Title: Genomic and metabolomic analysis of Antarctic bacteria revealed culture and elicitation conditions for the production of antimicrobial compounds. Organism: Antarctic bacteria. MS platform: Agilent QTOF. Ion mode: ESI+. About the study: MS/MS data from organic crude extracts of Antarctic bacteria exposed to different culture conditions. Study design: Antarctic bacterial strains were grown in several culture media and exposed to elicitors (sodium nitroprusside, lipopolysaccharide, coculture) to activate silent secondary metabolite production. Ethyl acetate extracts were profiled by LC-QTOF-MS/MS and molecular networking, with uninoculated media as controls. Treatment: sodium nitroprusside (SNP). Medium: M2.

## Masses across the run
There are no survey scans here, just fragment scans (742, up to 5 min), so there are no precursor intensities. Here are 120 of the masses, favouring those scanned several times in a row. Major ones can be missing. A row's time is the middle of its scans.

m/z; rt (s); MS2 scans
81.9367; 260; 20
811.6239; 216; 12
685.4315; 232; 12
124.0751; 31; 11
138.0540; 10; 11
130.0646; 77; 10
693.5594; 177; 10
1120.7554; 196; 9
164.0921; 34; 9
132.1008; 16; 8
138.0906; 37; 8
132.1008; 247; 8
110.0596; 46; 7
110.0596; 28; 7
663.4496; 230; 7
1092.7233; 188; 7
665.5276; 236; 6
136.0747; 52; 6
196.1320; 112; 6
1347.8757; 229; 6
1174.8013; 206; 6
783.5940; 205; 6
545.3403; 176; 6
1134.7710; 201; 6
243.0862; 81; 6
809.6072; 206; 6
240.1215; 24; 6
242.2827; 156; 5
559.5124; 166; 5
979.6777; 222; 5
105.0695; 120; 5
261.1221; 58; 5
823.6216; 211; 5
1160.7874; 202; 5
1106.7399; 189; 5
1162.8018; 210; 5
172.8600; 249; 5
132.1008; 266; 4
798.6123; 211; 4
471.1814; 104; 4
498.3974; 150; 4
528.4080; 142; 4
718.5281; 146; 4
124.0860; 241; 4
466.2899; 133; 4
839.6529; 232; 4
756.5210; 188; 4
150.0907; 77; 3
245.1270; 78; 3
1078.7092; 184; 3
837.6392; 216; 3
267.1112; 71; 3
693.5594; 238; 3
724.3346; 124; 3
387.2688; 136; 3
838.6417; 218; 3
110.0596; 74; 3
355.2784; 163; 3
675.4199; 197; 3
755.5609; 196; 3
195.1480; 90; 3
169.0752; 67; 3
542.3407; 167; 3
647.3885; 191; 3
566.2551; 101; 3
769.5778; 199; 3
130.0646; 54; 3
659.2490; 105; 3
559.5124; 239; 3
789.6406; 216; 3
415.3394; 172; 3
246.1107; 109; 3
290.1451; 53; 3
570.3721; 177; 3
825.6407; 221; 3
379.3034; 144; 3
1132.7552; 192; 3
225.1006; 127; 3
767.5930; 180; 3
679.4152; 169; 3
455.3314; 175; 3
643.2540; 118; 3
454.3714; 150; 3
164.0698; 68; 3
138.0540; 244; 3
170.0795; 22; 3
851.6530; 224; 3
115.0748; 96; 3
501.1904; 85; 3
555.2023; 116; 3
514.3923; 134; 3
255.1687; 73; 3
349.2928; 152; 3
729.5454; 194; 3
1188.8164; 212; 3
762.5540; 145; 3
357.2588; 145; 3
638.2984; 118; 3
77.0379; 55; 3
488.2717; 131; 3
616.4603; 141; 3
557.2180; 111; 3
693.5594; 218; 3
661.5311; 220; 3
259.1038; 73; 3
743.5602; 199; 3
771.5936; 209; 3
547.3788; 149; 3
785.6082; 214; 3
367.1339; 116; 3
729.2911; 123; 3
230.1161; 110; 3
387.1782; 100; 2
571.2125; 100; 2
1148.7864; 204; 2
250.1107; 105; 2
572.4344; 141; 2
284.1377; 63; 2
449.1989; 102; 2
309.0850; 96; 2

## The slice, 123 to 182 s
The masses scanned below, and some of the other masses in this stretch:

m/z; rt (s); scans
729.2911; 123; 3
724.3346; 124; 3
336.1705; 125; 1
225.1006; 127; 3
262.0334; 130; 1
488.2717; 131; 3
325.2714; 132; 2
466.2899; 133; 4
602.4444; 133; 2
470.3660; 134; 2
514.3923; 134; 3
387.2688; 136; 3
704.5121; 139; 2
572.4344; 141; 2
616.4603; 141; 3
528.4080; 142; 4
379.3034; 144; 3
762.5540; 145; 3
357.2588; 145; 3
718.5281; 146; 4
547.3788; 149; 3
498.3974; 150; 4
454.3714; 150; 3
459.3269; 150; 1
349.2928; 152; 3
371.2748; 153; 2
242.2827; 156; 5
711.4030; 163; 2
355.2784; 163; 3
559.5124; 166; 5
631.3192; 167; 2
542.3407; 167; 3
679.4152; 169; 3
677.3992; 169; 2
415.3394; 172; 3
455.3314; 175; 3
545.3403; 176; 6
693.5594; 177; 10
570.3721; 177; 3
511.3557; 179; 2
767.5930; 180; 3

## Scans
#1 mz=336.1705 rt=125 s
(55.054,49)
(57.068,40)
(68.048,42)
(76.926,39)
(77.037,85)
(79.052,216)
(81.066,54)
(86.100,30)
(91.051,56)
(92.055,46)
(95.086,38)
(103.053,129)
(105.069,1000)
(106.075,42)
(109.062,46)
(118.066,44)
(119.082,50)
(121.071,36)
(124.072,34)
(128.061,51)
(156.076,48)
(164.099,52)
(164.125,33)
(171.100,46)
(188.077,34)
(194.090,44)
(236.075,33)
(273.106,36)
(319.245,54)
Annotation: Formula candidates: C20H22N3O2+, score 0.46.

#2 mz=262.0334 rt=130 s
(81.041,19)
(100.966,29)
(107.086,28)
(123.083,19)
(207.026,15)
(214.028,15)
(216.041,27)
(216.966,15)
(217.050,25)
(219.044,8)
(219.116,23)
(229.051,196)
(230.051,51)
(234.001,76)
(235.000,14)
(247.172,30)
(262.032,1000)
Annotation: Precursor loses C2H4 to 234.001.

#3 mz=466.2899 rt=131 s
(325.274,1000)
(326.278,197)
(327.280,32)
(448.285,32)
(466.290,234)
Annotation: Fragments are those of a lysophosphatidylethanolamine. Mass fits LPE 17:1, C22H44NO7P, as [M+H]+.
Peak assignments: 466.290: C22H45NO7P+ precursor; 325.274: C20H37O3+

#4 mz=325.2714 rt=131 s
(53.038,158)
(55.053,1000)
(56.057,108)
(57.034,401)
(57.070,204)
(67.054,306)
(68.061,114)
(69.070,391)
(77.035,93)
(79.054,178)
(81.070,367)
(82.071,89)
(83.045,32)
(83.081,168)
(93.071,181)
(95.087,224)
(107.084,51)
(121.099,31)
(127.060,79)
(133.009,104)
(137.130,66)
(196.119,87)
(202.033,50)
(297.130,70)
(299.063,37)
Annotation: The ion is C20H37O3+. Possibly formed in the source. (p = 0.99).
Peak assignments: 107.084: C8H11+; 81.070: C6H9+; 79.054: C6H7+; 69.070: C5H9+; 67.054: C5H7+; 57.070: C4H9+; 57.034: C3H5O+; 55.053: C4H7+; 53.038: C4H5+

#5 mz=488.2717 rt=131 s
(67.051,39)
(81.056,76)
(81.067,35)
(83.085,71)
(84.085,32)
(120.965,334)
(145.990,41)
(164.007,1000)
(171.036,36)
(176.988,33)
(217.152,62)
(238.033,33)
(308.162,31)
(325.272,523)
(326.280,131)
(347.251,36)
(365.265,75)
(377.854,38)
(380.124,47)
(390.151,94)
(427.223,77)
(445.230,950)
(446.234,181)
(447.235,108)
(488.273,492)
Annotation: Elutes with scan 3, and together they fit one molecule, C22H44NO7P, as [M+H]+ there and [M+Na]+ here. The ion is then C22H44NNaO7P+.
Peak assignments: 488.273: C22H44NNaO7P+ precursor; 445.230: C20H39NaO7P+ (C2H5N lost); 427.223: C20H37NaO6P+ (C2H7NO lost); 365.265: C20H38NaO4+; 164.007: C2H8NNaO4P+; 83.085: C6H11+

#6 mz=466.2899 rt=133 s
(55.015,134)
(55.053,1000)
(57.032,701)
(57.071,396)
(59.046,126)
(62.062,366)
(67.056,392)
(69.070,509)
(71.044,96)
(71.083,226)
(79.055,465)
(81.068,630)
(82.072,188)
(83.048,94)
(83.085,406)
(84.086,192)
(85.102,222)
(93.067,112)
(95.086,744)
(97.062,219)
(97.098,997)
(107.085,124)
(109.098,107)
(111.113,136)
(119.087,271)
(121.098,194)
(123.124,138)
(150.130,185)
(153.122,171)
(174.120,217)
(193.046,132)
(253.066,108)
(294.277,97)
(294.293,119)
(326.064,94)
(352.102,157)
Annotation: The ion is C22H45NO7P+. (p = 0.98).
Peak assignments: 294.277: C19H36NO+; 119.087: C9H11+; 107.085: C8H11+; 95.086: C7H11+; 85.102: C6H13+; 83.085: C6H11+; 83.048: C5H7O+; 81.068: C6H9+; 79.055: C6H7+; 69.070: C5H9+; 57.071: C4H9+; 57.032: C3H5O+; 55.053: C4H7+

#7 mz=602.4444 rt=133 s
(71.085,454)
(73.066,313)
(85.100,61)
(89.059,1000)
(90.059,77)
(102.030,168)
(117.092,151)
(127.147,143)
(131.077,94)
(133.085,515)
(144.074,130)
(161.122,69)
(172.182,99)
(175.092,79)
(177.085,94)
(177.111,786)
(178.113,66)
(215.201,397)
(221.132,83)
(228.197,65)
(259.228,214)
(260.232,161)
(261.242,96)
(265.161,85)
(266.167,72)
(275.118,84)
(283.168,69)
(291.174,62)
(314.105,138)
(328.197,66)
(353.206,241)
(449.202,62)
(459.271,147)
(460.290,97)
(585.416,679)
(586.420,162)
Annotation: Ion C29H64NO11+, likely [M+NH4]+ of C29H60O11; structure open. (p = 0.98). Likely class: Organooxygen compounds.
Peak assignments: 585.416: C29H61O11+ (NH3 lost); 328.197: C13H30NO8+; 291.174: C21H23O+; 283.168: C19H23O2+; 265.161: C12H25O6+; 261.242: C15H33O3+; 259.228: C15H31O3+; 228.197: C13H26NO2+; 221.132: C17H17+; 215.201: C13H27O2+; 177.111: C8H17O4+; 133.085: C6H13O3+; 127.147: C9H19+; 117.092: C6H13O2+; 89.059: C4H9O2+; 85.100: C6H13+; 73.066: C4H9O+; 71.085: C5H11+
Structure candidates for C29H60O11 [M+NH4]+, most likely first: CCCCCCCCCOCCOCCOCCOCCOCCOCCOCCOCCOCCOCCO (43%); not listed (57%)

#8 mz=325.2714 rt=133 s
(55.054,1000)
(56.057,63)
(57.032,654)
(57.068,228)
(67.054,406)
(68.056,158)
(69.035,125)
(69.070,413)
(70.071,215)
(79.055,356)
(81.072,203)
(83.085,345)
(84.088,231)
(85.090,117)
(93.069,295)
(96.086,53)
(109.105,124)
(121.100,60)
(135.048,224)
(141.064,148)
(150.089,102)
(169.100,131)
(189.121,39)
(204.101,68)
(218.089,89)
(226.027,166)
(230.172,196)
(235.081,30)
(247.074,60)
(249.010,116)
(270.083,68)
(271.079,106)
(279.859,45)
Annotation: The ion is C20H37O3+. Possibly formed in the source. (p = 0.99).
Peak assignments: 121.100: C9H13+; 93.069: C7H9+; 83.085: C6H11+; 79.055: C6H7+; 69.070: C5H9+; 67.054: C5H7+; 57.068: C4H9+; 57.032: C3H5O+; 55.054: C4H7+

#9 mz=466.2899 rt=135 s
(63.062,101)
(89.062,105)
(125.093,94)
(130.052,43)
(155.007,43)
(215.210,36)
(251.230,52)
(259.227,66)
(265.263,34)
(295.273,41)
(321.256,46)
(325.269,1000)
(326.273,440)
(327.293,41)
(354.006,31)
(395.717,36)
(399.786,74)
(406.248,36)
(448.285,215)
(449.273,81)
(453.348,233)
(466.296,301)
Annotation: [M+H]+ of LPE 17:1, C22H44NO7P (rule-based lipid annotation).
Peak assignments: 466.296: C22H45NO7P+ precursor; 448.285: C22H43NO6P+ (H2O lost); 321.256: C17H38O3P+; 259.227: C15H31O3+

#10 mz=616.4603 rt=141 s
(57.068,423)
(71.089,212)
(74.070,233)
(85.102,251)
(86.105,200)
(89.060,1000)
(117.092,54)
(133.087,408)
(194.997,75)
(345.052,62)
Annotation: The ion is C30H66NO11+. (p = 0.99). Likely class: Organooxygen compounds.
Peak assignments: 117.092: C6H13O2+; 89.060: C4H9O2+; 85.102: C6H13+; 57.068: C4H9+

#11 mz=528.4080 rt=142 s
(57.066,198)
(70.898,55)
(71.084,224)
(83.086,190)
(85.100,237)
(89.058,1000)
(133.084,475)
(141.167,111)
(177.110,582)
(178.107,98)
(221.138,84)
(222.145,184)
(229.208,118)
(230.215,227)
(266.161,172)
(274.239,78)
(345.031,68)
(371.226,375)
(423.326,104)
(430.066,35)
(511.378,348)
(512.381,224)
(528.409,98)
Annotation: The ion is C26H58NO9+. (p = 1.00). Likely class: Organooxygen compounds.
Peak assignments: 528.409: C26H58NO9+ precursor; 512.381: C25H54NO9+ (CH4 lost); 511.378: C26H55O9+ (NH3 lost); 371.226: C16H35O9+; 274.239: C15H32NO3+; 266.161: C11H24NO6+; 221.138: C10H21O5+; 178.107: C7H16NO4+; 177.110: C8H17O4+; 89.058: C4H9O2+; 85.100: C6H13+; 83.086: C6H11+; 71.084: C5H11+

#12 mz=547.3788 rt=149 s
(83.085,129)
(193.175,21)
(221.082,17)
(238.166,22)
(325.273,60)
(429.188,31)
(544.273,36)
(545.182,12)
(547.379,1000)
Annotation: Ion C27H56NaO9+, likely [M+Na]+ of C27H56O9; structure open. Another ion of the same compound would help confirm this. (p = 0.91).
Peak assignments: 547.379: C27H56NaO9+ precursor; 325.273: C18H38NaO3+; 83.085: C6H11+

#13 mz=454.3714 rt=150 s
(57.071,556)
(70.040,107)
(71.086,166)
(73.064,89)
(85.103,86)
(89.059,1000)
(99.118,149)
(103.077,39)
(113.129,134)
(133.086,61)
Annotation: Ion C23H52NO7+, likely [M+NH4]+ of C23H48O7; structure open. (p = 0.94). Likely class: Organooxygen compounds.
Peak assignments: 133.086: C6H13O3+; 99.118: C7H15+; 89.059: C4H9O2+; 73.064: C4H9O+; 71.086: C5H11+; 57.071: C4H9+
Structure candidates for C23H48O7 [M+NH4]+, most likely first: CCCCCCCCCCCOCCOCCOCCOCCOCCOCCO (21%); not listed (79%)

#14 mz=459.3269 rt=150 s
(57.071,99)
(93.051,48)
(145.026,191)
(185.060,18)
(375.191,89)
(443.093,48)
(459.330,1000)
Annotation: Elutes with scan 13, and the two masses fit one molecule, C23H48O7, as [M+NH4]+ there and [M+Na]+ here. The ion is then C23H48NaO7+.
Peak assignments: 459.330: C23H48NaO7+ precursor; 57.071: C4H9+

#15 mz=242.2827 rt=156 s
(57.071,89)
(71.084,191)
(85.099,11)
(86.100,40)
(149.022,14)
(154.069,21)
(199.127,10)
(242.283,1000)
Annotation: The ion is C16H36N+. (p = 1.00). Likely class: Organonitrogen compounds.
Peak assignments: 242.283: C16H36N+ precursor; 71.084: C5H11+; 57.071: C4H9+

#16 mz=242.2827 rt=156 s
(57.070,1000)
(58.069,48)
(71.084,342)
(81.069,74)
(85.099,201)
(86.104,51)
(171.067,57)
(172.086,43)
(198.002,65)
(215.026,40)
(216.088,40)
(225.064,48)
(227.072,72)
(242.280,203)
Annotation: The ion is C16H36N+. (p = 1.00). Likely class: Organonitrogen compounds.
Peak assignments: 85.099: C6H13+; 71.084: C5H11+; 57.070: C4H9+

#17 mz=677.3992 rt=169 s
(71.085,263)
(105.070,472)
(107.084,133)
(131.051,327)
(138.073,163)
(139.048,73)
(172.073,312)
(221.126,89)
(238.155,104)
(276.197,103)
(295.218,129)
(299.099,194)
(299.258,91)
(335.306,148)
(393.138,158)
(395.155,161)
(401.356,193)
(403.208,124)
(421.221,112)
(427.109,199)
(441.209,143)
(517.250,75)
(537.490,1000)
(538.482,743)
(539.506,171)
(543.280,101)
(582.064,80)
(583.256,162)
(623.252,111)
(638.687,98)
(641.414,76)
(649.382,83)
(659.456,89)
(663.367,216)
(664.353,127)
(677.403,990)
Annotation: Fragments with one fitting formula: 105.070 C8H9+, 71.085 C5H11+.

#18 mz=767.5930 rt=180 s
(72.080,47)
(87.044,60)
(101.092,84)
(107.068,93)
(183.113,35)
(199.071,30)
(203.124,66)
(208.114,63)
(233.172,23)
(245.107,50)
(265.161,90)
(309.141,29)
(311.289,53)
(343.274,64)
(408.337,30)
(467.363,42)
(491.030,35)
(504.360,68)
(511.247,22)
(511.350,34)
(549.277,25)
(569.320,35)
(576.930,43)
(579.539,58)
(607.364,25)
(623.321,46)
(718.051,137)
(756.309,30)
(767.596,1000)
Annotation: Fragments with one fitting formula: 87.044 C4H7O2+, 72.080 C4H10N+.

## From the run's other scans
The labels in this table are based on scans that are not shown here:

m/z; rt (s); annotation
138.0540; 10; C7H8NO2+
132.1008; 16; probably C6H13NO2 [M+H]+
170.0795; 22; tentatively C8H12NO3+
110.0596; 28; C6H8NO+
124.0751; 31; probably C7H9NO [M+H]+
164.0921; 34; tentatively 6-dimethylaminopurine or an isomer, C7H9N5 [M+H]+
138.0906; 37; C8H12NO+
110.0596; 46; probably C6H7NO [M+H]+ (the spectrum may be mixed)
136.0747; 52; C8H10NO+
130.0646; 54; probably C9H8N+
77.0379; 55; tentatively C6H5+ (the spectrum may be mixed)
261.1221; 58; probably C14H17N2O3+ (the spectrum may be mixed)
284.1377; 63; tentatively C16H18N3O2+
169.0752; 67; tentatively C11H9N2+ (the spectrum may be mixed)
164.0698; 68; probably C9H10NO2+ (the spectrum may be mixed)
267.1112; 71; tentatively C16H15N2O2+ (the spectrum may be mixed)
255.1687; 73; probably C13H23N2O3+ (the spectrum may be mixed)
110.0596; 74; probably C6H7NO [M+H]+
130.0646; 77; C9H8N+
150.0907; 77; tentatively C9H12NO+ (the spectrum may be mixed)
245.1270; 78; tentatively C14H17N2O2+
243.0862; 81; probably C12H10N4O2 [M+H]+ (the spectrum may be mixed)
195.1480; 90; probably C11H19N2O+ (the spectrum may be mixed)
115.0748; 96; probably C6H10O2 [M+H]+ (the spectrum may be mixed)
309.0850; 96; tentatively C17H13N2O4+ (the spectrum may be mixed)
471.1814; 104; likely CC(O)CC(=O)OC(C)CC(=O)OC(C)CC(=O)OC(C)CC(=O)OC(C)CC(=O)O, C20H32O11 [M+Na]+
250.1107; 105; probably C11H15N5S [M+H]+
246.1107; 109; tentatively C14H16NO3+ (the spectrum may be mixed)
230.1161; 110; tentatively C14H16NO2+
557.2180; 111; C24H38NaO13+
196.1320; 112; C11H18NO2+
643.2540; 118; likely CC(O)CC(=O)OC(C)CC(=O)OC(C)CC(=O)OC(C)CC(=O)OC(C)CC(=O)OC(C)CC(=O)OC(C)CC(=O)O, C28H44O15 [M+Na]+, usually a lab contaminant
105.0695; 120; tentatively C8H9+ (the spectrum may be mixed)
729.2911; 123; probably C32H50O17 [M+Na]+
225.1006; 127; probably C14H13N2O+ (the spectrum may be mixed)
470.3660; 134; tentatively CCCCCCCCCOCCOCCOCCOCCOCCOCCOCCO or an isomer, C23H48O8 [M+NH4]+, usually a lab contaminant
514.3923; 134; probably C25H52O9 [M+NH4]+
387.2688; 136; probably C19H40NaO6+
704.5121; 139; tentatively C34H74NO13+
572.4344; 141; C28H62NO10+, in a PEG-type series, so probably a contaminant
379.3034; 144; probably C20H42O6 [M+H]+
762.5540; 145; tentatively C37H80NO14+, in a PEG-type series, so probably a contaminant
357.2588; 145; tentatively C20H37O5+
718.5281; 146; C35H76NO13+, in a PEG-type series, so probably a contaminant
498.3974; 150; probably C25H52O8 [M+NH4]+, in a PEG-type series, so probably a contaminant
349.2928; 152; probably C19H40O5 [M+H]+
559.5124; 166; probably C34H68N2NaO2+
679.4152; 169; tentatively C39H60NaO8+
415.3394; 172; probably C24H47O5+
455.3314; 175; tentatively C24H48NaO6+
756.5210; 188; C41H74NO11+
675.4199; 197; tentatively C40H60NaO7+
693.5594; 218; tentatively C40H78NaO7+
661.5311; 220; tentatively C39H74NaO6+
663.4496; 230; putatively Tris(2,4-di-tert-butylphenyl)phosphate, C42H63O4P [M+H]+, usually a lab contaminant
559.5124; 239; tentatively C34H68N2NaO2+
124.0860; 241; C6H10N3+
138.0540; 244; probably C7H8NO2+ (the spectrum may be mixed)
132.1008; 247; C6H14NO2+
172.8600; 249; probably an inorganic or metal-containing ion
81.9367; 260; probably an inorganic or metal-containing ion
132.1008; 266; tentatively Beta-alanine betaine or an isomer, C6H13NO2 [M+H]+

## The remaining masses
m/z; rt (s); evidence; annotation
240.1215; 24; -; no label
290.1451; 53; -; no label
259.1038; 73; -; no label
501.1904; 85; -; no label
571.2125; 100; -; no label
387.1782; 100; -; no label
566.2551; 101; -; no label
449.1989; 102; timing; probably [M+H]+ of the molecule that gives 471.1814 (C20H32O11)
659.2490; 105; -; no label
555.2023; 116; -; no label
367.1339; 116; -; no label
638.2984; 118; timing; probably [M+NH4]+ of the molecule that gives 643.2540 (C28H44O15), usually a lab contaminant
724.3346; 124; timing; probably [M+NH4]+ of the molecule that gives 729.2911 (C32H50O17)
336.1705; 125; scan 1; no label
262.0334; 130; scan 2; no label
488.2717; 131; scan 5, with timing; probably [M+Na]+ of the molecule that gives 466.2899 (LPE 17:1)
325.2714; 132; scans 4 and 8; C20H37O3+
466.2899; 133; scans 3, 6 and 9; LPE 17:1, C22H44NO7P [M+H]+
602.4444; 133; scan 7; probably C29H60O11 [M+NH4]+
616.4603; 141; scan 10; C30H66NO11+, in a PEG-type series, so probably a contaminant
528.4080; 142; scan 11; C26H58NO9+, in a PEG-type series, so probably a contaminant
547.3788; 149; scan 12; probably C27H56O9 [M+Na]+
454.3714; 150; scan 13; probably C23H48O7 [M+NH4]+, in a PEG-type series, so probably a contaminant
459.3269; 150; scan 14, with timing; probably [M+Na]+ of the molecule that gives 454.3714 (C23H48O7), in a PEG-type series, so probably a contaminant
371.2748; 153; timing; probably [M+Na]+ of the molecule that gives 349.2928 (C19H40O5)
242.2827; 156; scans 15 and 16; C16H36N+
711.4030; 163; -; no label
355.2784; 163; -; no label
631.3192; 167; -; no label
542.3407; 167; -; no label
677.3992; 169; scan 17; no label
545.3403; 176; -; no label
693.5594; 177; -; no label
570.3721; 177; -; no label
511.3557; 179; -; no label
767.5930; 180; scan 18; no label
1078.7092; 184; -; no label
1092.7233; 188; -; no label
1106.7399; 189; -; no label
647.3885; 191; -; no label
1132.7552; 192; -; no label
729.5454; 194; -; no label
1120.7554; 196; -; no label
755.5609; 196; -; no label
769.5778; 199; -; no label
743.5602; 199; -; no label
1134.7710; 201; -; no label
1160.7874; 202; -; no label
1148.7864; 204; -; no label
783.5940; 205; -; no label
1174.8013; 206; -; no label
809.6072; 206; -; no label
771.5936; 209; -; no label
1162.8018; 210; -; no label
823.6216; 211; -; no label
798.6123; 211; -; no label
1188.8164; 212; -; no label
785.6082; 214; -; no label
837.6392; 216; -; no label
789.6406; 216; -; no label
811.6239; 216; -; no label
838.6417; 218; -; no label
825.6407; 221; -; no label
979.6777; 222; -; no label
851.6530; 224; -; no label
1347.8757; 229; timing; probably [2M+Na]+ of the molecule that gives 663.4496 (putatively Tris(2,4-di-tert-butylphenyl)phosphate), usually a lab contaminant
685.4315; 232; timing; probably [M+Na]+ of the molecule that gives 663.4496 (putatively Tris(2,4-di-tert-butylphenyl)phosphate), usually a lab contaminant
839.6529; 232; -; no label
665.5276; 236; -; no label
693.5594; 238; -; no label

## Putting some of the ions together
- At 104 s, 2 masses probably come from one molecule, likely CC(O)CC(=O)OC(C)CC(=O)OC(C)CC(=O)OC(C)CC(=O)OC(C)CC(=O)O (C20H32O11): 471.1814 [M+Na]+ and 449.1989 [M+H]+.
- At 118 s, 2 masses probably come from one molecule, likely CC(O)CC(=O)OC(C)CC(=O)OC(C)CC(=O)OC(C)CC(=O)OC(C)CC(=O)OC(C)CC(=O)OC(C)CC(=O)O (C28H44O15), usually a lab contaminant: 643.2540 [M+Na]+ and 638.2984 [M+NH4]+.
- At 123 s, 2 masses probably come from one molecule, C32H50O17: 729.2911 [M+Na]+ and 724.3346 [M+NH4]+.
- At 133 s, 2 masses probably come from one molecule, LPE 17:1 (C22H44NO7P): 466.2899 [M+H]+ and 488.2717 [M+Na]+.
- At 150 s, 2 masses probably come from one molecule, C23H48O7, in a PEG-type series, so probably a contaminant: 454.3714 [M+NH4]+ and 459.3269 [M+Na]+.
- At 152 s, 2 masses probably come from one molecule, C19H40O5: 349.2928 [M+H]+ and 371.2748 [M+Na]+.
- At 230 s, 3 masses probably come from one molecule, putatively Tris(2,4-di-tert-butylphenyl)phosphate (C42H63O4P), usually a lab contaminant: 663.4496 [M+H]+, 685.4315 [M+Na]+ and 1347.8757 [2M+Na]+.